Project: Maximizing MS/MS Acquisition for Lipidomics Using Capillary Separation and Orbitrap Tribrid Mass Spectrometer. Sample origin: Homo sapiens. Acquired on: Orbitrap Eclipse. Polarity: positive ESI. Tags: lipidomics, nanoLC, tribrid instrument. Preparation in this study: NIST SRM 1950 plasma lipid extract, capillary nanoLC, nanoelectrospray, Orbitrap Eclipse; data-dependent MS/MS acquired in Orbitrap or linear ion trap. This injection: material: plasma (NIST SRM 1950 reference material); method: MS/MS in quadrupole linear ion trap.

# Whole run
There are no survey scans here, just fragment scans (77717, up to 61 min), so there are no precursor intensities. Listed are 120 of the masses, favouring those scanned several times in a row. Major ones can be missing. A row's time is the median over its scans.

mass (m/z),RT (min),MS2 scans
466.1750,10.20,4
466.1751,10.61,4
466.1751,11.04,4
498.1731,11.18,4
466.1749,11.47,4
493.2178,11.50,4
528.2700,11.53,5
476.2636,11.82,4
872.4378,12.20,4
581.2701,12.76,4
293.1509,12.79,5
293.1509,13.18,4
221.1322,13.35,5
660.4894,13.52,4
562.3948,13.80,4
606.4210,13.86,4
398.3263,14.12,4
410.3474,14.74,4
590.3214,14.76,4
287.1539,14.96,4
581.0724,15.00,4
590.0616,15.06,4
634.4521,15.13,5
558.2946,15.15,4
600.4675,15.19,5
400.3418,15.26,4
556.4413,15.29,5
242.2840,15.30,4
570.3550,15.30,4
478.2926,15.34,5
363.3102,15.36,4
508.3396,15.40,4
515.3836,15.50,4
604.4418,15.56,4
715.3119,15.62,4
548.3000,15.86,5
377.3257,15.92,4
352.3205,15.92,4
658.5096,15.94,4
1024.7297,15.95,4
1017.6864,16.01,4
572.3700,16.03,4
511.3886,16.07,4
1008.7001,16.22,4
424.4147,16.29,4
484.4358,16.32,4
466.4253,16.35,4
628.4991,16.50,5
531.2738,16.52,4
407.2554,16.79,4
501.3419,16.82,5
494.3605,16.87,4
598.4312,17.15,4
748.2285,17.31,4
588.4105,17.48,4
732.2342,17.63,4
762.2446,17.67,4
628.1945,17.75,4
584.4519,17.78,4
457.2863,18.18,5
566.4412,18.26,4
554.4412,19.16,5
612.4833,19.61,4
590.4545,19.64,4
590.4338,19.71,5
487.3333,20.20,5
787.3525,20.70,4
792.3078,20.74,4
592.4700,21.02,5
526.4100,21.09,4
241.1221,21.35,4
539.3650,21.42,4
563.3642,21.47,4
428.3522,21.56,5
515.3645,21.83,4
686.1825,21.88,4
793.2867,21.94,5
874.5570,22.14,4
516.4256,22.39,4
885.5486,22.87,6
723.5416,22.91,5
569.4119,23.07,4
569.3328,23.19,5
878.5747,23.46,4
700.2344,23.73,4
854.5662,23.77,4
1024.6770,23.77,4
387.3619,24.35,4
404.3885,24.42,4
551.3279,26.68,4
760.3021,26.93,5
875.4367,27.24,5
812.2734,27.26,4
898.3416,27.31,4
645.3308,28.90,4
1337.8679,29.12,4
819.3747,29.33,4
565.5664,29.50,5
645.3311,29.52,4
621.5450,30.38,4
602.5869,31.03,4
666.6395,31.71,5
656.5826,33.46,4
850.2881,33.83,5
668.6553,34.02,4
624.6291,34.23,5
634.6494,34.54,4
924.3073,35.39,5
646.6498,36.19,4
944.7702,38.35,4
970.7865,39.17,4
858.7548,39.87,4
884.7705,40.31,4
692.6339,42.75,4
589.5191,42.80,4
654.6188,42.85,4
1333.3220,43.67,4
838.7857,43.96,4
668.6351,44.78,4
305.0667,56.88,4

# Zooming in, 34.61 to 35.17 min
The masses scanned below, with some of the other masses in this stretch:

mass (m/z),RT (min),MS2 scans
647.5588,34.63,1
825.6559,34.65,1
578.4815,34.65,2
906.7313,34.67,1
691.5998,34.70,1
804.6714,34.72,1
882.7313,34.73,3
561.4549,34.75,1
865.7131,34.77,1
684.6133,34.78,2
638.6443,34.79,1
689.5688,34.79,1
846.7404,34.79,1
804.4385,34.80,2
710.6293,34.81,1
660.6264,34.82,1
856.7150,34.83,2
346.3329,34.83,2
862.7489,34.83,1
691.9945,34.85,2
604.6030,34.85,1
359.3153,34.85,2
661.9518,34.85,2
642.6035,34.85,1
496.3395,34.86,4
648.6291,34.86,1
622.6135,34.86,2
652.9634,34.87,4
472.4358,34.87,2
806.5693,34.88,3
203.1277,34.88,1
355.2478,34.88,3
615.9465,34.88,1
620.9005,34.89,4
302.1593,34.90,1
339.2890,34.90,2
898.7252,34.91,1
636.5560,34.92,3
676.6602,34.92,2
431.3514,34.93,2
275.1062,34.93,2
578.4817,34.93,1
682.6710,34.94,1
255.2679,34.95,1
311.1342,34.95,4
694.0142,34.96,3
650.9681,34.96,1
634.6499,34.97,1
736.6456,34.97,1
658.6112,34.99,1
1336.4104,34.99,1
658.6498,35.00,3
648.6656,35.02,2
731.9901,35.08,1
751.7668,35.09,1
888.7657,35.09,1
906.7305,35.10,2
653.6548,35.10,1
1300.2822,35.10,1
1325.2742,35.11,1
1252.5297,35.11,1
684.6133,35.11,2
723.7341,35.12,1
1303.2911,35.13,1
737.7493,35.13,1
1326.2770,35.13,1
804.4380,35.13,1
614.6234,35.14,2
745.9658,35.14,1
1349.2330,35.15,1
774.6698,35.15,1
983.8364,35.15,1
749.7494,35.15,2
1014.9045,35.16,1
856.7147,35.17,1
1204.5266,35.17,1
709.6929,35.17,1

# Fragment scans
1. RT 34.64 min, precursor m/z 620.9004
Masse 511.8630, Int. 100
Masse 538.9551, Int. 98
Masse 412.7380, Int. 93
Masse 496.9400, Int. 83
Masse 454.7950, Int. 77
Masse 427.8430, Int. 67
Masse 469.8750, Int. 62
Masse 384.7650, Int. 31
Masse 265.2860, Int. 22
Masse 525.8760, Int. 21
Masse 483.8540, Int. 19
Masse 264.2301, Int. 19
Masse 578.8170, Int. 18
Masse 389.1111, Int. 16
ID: Reads as inorganic or metal-containing ion. Estimated probability 0.65.

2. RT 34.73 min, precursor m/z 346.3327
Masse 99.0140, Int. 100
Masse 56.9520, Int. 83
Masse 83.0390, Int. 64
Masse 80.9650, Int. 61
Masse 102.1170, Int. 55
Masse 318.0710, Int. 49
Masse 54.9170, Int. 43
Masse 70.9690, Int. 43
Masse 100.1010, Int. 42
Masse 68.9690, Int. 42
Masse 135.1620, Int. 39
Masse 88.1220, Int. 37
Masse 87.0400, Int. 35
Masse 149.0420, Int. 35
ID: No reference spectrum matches. No formula scored well.

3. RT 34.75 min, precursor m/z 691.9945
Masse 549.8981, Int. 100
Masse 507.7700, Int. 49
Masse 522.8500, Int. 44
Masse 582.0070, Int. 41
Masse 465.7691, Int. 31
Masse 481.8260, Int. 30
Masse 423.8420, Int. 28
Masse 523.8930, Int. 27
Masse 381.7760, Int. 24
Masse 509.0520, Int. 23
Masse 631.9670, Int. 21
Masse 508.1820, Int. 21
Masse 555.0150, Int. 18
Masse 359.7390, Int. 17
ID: Reads as inorganic or metal-containing ion. Estimated probability 0.65.

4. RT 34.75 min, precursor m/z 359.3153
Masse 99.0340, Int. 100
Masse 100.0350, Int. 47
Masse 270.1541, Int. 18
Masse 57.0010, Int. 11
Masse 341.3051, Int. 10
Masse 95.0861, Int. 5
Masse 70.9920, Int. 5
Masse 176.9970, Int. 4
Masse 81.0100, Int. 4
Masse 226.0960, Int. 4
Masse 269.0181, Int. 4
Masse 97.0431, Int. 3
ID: Tentative composition C21H43O4+. Much of the strong signal is not assigned to this ion.

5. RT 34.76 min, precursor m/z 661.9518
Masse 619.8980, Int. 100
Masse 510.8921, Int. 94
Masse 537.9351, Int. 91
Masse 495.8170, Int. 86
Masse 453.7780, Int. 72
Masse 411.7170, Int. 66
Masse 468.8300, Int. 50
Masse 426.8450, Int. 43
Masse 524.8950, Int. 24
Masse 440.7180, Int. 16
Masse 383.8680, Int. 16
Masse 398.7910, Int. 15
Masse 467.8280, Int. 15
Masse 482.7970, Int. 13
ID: Reads as inorganic or metal-containing ion. Estimated probability 0.65.

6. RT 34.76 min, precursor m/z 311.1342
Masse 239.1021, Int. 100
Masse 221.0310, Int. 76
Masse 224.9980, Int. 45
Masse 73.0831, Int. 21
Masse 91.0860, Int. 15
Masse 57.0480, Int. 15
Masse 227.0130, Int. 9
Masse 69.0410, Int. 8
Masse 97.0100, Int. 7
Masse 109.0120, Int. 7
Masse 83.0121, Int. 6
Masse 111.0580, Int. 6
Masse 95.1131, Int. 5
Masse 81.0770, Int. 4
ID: Reads as siloxane background ion. This scan alone may not settle the call. Estimated probability 0.93.

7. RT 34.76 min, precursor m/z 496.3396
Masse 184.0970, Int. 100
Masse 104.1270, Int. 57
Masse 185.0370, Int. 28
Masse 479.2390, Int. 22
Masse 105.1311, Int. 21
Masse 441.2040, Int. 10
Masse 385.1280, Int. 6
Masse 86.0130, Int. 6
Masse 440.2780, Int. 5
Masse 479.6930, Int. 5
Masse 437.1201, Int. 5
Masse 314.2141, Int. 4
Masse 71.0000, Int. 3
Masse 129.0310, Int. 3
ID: Tentative composition C24H51NO7P+.

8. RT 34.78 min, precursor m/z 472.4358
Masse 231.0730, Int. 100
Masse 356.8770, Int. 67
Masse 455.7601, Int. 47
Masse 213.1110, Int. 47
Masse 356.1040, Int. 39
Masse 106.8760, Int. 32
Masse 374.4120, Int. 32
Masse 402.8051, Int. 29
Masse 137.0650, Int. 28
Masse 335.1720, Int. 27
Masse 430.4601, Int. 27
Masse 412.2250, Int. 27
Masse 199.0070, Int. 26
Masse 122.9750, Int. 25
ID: Tentative composition C28H58NO4+.

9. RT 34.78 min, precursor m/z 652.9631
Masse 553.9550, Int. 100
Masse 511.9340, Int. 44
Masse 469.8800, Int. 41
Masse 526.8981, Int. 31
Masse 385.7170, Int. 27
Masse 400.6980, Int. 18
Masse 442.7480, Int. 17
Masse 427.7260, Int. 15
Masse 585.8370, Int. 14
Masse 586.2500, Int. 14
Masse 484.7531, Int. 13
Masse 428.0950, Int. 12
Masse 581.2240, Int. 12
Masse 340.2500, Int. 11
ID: Reads as inorganic or metal-containing ion. Estimated probability 0.65.

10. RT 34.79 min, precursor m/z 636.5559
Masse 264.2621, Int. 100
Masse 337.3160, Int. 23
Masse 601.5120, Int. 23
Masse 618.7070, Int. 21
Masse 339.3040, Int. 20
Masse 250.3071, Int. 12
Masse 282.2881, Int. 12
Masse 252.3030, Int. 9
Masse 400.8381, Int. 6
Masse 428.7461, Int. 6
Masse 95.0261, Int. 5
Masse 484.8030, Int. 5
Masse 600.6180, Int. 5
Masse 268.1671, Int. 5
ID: Tentative composition C39H74NO5+. Much of the strong signal is not assigned to this ion.

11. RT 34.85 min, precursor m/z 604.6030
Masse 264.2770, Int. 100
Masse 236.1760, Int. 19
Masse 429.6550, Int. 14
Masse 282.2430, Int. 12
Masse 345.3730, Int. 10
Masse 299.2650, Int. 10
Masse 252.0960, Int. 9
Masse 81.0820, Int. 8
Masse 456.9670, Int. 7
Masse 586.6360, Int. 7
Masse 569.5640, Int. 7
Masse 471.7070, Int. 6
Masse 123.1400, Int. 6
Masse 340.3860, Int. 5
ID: Tentative composition C40H78NO2+. This scan alone may not settle the call. Much of the strong signal is not assigned to this ion.

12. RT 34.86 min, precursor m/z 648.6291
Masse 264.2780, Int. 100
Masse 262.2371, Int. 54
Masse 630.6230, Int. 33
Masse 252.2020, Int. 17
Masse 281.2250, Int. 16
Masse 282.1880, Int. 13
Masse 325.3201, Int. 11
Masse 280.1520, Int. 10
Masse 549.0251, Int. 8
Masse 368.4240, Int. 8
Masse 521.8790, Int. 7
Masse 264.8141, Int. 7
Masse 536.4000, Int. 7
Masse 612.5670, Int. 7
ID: Tentative composition C42H82NO3+.

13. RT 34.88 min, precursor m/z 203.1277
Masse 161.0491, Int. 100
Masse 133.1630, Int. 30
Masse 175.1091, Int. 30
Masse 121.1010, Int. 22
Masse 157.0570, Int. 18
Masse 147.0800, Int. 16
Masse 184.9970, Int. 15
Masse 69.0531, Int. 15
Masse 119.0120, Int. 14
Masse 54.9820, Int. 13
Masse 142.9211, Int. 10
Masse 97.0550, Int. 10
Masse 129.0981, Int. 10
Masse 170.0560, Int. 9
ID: Tentative composition C10H19O4+. Much of the strong signal is not assigned to this ion.

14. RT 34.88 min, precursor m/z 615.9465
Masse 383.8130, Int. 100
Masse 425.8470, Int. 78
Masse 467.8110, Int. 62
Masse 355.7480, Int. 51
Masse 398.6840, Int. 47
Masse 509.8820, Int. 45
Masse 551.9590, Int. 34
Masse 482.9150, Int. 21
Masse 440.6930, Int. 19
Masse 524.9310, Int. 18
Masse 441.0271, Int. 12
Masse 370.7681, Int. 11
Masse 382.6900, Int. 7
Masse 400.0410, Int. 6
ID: Reads as inorganic or metal-containing ion. Estimated probability 0.65.

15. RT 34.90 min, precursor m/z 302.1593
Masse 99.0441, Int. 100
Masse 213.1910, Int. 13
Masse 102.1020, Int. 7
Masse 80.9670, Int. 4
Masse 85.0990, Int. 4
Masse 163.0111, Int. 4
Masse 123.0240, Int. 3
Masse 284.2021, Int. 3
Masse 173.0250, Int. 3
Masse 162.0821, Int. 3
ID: Likely formula C14H20O6 ([M+NH4]+, ion C14H24NO6+). This scan alone may not settle the call. Estimated probability 0.90.
Peaks: m/z 99.0441 C5H7O2+

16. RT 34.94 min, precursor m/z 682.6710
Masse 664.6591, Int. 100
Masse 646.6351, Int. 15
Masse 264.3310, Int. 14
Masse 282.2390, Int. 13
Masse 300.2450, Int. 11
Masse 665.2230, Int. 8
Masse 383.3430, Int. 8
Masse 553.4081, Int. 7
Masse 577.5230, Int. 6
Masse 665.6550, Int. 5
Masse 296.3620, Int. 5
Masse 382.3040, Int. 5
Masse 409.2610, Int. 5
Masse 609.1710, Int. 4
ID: Probably Cer 43:0;O3, C43H87NO4, as [M+H]+. Estimated probability 0.74.
Peaks: m/z 664.6591 C43H86NO3+ loss of H2O

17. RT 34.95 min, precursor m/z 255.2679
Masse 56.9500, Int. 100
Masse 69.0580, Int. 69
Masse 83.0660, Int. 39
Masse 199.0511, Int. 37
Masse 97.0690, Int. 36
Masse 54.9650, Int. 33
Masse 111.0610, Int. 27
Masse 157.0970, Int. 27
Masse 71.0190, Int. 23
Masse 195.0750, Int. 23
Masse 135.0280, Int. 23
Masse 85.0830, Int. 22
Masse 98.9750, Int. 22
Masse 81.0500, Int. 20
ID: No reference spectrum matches. No formula scored well.

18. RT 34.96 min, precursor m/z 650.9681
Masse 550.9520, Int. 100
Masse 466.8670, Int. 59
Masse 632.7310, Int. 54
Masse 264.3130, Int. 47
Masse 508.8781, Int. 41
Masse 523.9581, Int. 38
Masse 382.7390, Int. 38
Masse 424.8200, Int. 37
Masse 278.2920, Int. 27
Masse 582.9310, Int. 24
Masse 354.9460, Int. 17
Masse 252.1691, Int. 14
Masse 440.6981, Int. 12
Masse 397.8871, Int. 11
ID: Reads as inorganic or metal-containing ion. Estimated probability 0.65.

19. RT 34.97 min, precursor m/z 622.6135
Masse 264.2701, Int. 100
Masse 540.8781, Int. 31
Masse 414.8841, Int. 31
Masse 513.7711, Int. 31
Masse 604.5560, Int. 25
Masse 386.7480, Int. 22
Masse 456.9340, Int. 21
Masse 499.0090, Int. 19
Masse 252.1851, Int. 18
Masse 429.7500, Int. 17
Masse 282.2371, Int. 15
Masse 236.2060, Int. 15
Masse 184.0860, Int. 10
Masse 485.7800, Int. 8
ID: Tentative composition C40H80NO3+. Much of the strong signal is not assigned to this ion.

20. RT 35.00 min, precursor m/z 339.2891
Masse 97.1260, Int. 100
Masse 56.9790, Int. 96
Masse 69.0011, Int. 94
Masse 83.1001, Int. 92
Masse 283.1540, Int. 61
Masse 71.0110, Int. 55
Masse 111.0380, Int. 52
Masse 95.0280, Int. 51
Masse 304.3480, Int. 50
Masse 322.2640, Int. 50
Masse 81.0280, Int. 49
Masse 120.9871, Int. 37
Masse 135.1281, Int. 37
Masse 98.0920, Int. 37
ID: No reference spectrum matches. No formula scored well.

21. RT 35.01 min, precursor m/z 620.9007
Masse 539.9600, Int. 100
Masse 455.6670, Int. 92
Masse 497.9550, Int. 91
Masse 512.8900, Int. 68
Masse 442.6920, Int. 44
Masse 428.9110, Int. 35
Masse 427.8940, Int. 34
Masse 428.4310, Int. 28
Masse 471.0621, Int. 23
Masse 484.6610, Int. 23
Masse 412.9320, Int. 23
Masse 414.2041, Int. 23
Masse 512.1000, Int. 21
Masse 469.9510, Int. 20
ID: Reads as inorganic or metal-containing ion. Estimated probability 0.65.

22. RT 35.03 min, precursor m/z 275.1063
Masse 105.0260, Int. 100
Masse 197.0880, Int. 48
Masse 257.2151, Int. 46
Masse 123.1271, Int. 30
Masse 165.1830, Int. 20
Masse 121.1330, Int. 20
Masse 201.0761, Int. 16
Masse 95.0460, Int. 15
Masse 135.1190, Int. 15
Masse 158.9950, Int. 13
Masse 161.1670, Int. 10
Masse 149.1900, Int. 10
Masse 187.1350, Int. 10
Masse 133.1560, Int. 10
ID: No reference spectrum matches. No formula scored well.

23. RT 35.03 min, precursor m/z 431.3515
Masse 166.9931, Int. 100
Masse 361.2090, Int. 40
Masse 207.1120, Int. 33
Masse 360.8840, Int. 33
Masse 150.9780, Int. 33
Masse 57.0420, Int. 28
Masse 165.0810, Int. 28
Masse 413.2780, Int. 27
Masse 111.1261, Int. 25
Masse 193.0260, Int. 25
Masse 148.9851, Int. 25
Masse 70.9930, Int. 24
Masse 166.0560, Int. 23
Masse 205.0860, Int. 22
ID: Tentative composition C28H47O3+. This scan alone may not settle the call. Much of the strong signal is not assigned to this ion.

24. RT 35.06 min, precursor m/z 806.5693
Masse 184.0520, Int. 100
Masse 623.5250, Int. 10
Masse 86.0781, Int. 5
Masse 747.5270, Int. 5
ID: Probably PC 38:6, C46H80NO8P, as [M+H]+. Estimated probability 0.75.

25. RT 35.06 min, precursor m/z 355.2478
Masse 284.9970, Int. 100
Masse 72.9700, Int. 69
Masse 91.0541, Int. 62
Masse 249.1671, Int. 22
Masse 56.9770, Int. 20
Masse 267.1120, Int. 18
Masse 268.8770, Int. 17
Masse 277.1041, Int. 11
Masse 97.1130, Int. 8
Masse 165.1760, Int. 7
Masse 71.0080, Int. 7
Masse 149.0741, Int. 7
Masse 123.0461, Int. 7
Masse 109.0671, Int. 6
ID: Tentative composition C20H35O5+. Much of the strong signal is not assigned to this ion.

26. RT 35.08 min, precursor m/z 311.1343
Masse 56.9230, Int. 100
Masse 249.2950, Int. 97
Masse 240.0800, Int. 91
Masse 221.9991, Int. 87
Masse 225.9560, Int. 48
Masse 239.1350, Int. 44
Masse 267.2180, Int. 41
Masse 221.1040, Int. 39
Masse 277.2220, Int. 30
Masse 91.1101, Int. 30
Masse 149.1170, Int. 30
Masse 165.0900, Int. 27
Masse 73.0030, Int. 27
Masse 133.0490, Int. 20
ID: Reads as siloxane background ion. This scan alone may not settle the call. Estimated probability 0.93.

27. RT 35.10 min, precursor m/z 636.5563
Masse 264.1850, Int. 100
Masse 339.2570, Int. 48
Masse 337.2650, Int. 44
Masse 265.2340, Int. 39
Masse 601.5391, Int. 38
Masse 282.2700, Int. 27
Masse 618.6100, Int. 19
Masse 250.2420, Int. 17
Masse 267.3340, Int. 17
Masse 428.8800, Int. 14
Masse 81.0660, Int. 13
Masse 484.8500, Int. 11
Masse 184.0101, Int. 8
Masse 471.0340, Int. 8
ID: Tentative composition C39H74NO5+.

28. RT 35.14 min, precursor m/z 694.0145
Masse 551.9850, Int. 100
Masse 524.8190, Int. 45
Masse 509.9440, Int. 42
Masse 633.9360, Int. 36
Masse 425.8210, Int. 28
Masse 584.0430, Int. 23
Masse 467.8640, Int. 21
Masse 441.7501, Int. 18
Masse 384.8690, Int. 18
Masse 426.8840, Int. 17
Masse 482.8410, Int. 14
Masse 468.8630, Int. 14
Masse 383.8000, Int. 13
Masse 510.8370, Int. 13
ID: Reads as inorganic or metal-containing ion. Estimated probability 0.65.

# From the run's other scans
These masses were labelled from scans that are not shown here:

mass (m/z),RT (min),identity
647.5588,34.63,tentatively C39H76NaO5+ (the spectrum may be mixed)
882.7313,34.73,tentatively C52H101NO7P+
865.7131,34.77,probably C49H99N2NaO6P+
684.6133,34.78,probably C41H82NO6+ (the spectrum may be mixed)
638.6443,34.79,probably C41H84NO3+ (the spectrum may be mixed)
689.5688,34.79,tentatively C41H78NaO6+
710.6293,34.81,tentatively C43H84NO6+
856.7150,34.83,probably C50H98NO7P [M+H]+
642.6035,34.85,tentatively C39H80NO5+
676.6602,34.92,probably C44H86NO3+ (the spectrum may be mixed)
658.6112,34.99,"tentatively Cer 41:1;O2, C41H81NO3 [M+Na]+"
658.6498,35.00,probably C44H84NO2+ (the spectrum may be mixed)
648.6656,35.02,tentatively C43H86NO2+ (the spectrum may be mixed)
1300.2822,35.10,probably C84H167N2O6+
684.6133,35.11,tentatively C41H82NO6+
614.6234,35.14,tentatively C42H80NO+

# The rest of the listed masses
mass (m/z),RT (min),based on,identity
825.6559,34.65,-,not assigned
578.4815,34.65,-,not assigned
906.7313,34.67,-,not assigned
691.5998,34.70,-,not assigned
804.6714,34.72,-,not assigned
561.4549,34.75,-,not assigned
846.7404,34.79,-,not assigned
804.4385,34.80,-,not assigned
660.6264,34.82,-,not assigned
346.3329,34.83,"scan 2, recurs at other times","not assigned (perhaps background, or a peak's tail)"
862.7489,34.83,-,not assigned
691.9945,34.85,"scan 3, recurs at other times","probably an inorganic or metal-containing ion (perhaps background, or a peak's tail)"
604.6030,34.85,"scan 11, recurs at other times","tentatively C40H78NO2+ (the spectrum may be mixed) (perhaps background, or a peak's tail)"
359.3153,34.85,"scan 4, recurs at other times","tentatively C21H43O4+ (the spectrum may be mixed) (perhaps background, or a peak's tail)"
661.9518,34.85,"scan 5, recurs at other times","probably an inorganic or metal-containing ion (perhaps background, or a peak's tail)"
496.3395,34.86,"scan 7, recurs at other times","tentatively C24H51NO7P+ (perhaps background, or a peak's tail)"
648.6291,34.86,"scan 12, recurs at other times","tentatively C42H82NO3+ (perhaps background, or a peak's tail)"
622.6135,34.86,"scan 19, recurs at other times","tentatively C40H80NO3+ (the spectrum may be mixed) (perhaps background, or a peak's tail)"
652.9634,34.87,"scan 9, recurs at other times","probably an inorganic or metal-containing ion (perhaps background, or a peak's tail)"
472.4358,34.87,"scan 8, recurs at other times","tentatively C28H58NO4+ (perhaps background, or a peak's tail)"
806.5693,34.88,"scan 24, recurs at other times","likely PC 38:6, C46H80NO8P [M+H]+ (perhaps background, or a peak's tail)"
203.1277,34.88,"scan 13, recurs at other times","tentatively C10H19O4+ (the spectrum may be mixed) (perhaps background, or a peak's tail)"
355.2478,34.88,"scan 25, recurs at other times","tentatively C20H35O5+ (the spectrum may be mixed) (perhaps background, or a peak's tail)"
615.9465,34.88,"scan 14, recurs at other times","probably an inorganic or metal-containing ion (perhaps background, or a peak's tail)"
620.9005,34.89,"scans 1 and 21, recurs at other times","probably an inorganic or metal-containing ion (perhaps background, or a peak's tail)"
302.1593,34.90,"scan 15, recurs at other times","probably C14H20O6 [M+NH4]+ (perhaps background, or a peak's tail)"
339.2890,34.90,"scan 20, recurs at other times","not assigned (perhaps background, or a peak's tail)"
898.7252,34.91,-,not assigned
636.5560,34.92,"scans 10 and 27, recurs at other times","tentatively C39H74NO5+ (the spectrum may be mixed) (perhaps background, or a peak's tail)"
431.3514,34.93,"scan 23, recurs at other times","tentatively C28H47O3+ (the spectrum may be mixed) (perhaps background, or a peak's tail)"
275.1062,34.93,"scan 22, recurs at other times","not assigned (perhaps background, or a peak's tail)"
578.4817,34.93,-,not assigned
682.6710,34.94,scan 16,"likely Cer 43:0;O3, C43H87NO4 [M+H]+"
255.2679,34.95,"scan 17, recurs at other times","not assigned (perhaps background, or a peak's tail)"
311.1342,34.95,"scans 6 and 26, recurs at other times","probably a siloxane background ion (perhaps background, or a peak's tail)"
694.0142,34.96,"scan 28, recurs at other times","probably an inorganic or metal-containing ion (perhaps background, or a peak's tail)"
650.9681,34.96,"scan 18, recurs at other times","probably an inorganic or metal-containing ion (perhaps background, or a peak's tail)"
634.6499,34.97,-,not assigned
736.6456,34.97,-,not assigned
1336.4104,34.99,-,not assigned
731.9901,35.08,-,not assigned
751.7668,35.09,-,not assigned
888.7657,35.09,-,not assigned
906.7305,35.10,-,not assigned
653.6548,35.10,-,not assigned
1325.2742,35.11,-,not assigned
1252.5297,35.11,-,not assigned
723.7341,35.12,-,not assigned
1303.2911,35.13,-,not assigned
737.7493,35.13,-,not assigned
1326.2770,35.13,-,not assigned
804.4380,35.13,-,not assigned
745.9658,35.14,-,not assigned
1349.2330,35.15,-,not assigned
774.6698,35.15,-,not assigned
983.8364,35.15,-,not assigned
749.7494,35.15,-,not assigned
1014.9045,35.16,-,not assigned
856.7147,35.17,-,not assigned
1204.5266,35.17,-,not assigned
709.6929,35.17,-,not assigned